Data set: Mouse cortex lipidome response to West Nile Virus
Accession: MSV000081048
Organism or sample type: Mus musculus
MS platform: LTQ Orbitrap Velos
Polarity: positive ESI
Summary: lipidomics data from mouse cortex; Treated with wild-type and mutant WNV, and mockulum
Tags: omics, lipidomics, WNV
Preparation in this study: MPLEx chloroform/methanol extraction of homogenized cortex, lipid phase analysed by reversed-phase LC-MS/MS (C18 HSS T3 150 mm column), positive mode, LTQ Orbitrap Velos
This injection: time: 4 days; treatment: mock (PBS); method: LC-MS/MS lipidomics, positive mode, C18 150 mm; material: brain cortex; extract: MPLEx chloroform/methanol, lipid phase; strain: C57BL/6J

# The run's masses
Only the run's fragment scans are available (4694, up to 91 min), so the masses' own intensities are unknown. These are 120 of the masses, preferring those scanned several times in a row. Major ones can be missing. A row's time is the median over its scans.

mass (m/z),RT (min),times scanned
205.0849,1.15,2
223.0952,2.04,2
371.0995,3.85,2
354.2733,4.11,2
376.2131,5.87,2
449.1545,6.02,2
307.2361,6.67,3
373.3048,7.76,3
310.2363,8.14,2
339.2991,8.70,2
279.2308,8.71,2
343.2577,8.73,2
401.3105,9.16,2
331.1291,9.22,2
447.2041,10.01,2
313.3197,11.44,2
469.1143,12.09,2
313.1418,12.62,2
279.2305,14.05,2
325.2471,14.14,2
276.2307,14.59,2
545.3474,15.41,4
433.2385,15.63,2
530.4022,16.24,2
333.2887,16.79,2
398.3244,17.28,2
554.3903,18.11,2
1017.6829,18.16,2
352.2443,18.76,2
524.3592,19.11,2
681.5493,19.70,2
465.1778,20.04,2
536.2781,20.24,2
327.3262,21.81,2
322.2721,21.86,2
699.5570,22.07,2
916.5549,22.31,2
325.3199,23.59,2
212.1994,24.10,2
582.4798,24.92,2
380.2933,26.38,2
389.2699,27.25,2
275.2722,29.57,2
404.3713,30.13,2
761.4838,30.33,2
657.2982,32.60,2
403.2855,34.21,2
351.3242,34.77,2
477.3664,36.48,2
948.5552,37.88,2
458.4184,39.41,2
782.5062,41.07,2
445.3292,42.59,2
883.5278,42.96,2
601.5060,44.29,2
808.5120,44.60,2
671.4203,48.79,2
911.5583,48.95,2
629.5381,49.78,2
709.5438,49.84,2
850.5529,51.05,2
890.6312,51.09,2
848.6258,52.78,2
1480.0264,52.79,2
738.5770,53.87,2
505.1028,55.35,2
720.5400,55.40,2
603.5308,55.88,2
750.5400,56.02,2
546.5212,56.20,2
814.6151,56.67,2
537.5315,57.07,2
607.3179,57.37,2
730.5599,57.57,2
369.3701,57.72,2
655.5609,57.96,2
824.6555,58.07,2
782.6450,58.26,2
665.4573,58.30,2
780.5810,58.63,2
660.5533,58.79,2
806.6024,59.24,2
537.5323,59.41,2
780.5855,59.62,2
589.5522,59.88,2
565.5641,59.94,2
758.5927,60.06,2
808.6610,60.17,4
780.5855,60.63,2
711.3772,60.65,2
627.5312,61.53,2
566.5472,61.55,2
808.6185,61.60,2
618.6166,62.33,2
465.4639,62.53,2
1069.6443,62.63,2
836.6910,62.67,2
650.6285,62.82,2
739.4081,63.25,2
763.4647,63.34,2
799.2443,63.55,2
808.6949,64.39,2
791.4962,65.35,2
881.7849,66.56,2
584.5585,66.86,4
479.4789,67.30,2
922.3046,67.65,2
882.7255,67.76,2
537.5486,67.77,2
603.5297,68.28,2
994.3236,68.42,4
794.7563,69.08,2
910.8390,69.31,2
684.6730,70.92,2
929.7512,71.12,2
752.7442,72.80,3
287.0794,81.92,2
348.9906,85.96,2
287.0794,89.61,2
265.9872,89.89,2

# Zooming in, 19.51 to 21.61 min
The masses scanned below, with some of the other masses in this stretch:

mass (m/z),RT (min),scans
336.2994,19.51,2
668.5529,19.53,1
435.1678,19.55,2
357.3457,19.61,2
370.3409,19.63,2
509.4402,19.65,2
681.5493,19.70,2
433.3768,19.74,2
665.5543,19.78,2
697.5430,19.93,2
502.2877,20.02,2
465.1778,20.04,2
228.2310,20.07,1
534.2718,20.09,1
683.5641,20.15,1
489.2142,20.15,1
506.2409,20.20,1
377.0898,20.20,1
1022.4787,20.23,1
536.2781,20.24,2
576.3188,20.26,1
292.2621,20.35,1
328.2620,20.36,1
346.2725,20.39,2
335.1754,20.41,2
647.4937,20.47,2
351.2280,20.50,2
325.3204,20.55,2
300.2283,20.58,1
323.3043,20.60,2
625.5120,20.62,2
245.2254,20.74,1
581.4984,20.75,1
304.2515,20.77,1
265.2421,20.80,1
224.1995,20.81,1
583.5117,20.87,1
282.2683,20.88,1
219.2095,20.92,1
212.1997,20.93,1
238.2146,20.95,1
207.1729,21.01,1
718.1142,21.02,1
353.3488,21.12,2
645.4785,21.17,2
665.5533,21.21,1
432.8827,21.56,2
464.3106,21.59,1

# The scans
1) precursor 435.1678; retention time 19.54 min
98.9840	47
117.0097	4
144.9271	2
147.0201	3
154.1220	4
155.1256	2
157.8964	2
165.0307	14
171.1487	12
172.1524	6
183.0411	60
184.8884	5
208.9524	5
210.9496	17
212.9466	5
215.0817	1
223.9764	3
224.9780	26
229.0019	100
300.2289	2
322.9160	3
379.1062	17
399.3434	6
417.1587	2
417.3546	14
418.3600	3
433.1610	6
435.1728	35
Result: Neutral losses: C4H8 to 379.1062. Small ions: 171.1487 C9H19N2O+.

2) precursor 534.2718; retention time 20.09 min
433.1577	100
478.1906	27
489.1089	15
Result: Tentative composition C34H36N3O3+. This scan alone may not settle the call.

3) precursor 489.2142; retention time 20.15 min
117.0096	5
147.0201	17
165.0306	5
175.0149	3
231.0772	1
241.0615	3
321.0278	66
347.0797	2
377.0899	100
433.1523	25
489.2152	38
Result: Neutral losses: C4H8 to 433.1523. Tentative formulas, best first: C23H39O7P2+ 0.38.

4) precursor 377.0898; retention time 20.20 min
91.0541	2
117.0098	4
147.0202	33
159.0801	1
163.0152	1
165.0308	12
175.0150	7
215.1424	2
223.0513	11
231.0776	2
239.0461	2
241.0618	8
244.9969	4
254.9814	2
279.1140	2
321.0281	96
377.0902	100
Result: Reads as metal adduct ion.

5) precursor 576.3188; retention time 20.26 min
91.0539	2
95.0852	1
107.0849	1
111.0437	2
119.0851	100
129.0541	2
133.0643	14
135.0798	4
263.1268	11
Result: Small ions: 119.0851 C9H11+. Tentative formulas, best first: C24H50NO14+ 0.44.

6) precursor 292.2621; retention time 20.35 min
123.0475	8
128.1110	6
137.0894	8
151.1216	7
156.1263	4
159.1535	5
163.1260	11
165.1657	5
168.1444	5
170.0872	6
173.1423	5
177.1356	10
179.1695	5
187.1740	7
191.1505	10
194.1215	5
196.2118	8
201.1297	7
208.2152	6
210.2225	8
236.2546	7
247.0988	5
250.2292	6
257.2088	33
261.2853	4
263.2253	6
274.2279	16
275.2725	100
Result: Tentative composition C19H34NO+. Some main peaks are unassigned, so the spectrum may be mixed.

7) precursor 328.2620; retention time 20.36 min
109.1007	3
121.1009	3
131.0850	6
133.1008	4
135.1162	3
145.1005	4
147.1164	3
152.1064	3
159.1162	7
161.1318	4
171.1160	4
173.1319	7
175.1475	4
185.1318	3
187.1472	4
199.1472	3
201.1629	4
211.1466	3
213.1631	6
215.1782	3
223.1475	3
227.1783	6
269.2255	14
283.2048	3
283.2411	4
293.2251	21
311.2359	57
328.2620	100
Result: Neutral losses: NH3 to 311.2359, H2O + NH3 to 293.2251. Peaks explained: 311.2359 C22H31O+, 293.2251 C22H29+, 269.2255 C20H29+, 227.1783 C17H23+, 173.1319 C13H17+, 159.1162 C12H15+. Tentative composition C22H34NO+.

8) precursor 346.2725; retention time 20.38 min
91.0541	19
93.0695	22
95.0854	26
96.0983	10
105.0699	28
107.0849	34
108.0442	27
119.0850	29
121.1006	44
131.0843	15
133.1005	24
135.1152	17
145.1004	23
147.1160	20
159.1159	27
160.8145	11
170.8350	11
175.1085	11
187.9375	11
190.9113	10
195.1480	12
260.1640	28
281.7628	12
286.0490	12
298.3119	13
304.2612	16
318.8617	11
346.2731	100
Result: Fragment formulas: 260.1640 C16H22NO2+, 121.1006 C9H13+, 119.0850 C9H11+, 107.0849 C8H11+. C22H36NO2+; most likely C22H35NO2 as [M+H]+. No structure assigned.
Chance of each structure for C22H35NO2 [M+H]+: C=C1CC23CCC4C(C)(CNC(C)=O)CCCC4(C)C2CCC1(O)C3: 0.24 | something else: 0.76

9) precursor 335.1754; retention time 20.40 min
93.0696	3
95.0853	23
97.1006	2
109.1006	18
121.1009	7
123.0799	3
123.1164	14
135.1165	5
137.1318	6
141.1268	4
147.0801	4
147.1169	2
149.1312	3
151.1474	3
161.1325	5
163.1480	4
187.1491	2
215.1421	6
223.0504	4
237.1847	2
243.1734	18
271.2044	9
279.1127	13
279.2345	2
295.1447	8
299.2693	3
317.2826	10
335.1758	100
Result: Neutral losses: C4H8 to 279.1127. Small ions: 137.1318 C10H17+, 123.1164 C9H15+, 121.1009 C9H13+, 109.1006 C8H13+, 95.0853 C7H11+. Tentative formulas, best first: C20H28ClO2+ 0.33.

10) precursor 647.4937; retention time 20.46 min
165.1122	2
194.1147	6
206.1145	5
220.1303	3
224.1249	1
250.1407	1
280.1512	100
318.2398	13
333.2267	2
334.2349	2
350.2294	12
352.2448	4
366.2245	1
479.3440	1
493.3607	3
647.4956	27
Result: C36H68N2NaO6+; most likely C36H68N2O6 as [M+Na]+. No structure assigned. This scan alone may not settle the call.

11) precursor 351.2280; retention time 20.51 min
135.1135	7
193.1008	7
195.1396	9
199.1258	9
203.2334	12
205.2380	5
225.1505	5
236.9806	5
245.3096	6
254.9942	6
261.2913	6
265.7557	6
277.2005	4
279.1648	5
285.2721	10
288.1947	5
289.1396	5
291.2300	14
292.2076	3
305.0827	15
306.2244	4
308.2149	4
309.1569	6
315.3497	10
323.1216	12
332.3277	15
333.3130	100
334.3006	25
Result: Tentative composition C22H32NaO2+. This ion alone may not settle the call.

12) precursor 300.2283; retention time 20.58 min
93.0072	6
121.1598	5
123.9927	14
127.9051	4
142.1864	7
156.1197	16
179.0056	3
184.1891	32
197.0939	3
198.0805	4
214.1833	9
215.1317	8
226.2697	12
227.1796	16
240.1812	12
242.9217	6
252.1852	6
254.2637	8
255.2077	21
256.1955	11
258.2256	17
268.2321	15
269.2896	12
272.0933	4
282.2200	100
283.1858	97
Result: Neutral losses: CH3NO to 255.2077. Composition C18H31NNaO+; not identified further. This ion alone may not settle the call.

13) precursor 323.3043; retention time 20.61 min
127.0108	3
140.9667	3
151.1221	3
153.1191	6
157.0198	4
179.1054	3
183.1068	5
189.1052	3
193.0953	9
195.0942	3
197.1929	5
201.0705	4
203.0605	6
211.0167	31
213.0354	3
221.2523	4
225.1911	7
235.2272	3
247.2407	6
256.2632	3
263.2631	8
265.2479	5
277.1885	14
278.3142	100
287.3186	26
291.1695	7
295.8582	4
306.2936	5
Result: Composition C20H39N2O+; not identified further. This scan alone may not settle the call. Some main peaks are unassigned, so the spectrum may be mixed.

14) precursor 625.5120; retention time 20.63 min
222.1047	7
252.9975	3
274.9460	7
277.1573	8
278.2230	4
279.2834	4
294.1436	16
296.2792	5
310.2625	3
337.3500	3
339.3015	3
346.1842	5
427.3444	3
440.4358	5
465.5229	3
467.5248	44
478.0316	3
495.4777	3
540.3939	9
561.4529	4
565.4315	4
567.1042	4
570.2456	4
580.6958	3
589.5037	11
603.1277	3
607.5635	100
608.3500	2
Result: Composition C36H69N2O6+; not identified further. This scan alone may not settle the call. Some main peaks are unassigned, so the spectrum may be mixed.

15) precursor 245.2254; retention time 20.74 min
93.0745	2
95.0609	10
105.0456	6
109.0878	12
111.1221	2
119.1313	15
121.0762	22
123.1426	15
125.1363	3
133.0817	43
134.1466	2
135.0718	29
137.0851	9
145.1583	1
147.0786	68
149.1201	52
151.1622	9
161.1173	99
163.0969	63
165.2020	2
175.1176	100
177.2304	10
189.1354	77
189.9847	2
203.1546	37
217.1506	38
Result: Composition C18H29+; not identified further. This scan alone may not settle the call. Some main peaks are unassigned, so the spectrum may be mixed.

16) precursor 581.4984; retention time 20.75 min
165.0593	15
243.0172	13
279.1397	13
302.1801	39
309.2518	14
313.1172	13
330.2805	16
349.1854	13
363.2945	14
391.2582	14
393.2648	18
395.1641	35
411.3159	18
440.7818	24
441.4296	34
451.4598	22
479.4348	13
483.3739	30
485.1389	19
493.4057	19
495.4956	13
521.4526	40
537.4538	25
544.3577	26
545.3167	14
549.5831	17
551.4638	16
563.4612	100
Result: Tentative composition C36H66N2NaO2+. This ion alone may not settle the call.

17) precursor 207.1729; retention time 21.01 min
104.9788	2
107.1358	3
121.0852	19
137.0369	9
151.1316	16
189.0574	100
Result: Composition C14H23O+; not identified further. This scan alone may not settle the call. Some main peaks are unassigned, so the spectrum may be mixed.

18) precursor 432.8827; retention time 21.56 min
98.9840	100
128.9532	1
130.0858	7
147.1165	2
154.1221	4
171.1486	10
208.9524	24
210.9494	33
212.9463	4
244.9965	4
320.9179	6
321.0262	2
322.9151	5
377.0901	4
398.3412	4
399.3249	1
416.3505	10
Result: Reads as inorganic or metal-containing ion.

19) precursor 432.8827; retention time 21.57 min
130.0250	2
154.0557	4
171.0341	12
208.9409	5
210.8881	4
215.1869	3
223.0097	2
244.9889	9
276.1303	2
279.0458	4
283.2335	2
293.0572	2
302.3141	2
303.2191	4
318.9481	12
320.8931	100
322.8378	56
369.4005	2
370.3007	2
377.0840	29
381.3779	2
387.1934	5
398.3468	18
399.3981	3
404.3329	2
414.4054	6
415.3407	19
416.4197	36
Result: Reads as inorganic or metal-containing ion. This scan alone may not settle the call.

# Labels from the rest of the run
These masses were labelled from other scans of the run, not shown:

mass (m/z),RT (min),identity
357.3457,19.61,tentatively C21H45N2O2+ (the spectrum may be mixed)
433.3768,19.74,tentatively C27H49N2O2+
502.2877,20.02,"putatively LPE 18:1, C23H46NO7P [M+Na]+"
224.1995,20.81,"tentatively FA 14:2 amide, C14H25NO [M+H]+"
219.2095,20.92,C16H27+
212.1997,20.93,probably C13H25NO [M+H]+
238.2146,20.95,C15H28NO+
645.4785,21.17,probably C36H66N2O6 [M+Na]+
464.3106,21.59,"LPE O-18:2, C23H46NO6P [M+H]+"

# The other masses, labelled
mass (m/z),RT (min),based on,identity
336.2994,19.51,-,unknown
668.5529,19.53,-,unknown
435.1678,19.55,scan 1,unknown
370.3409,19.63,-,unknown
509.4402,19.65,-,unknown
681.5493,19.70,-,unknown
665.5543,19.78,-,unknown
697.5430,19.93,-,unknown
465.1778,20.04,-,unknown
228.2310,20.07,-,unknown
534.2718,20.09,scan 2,tentatively C34H36N3O3+
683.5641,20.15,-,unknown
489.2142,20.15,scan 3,unknown
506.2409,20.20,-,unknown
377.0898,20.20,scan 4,probably a metal adduct ion
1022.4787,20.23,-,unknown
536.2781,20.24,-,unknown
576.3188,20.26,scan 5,unknown
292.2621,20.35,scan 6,tentatively C19H34NO+ (the spectrum may be mixed)
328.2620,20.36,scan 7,tentatively C22H34NO+
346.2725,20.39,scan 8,probably C22H35NO2 [M+H]+
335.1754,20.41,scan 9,unknown
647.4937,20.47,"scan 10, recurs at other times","probably C36H68N2O6 [M+Na]+ (perhaps background, or a peak's tail)"
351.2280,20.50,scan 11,tentatively C22H32NaO2+
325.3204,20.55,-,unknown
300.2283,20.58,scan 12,probably C18H31NNaO+
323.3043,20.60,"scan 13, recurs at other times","probably C20H39N2O+ (the spectrum may be mixed) (perhaps background, or a peak's tail)"
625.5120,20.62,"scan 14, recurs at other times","probably C36H69N2O6+ (the spectrum may be mixed) (perhaps background, or a peak's tail)"
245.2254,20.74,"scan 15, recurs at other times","probably C18H29+ (the spectrum may be mixed) (perhaps background, or a peak's tail)"
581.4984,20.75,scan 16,tentatively C36H66N2NaO2+
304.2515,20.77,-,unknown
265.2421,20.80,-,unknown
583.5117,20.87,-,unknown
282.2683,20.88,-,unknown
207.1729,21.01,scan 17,probably C14H23O+ (the spectrum may be mixed)
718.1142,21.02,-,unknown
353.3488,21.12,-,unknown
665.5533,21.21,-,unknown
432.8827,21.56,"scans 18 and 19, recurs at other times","probably an inorganic or metal-containing ion (perhaps background, or a peak's tail)"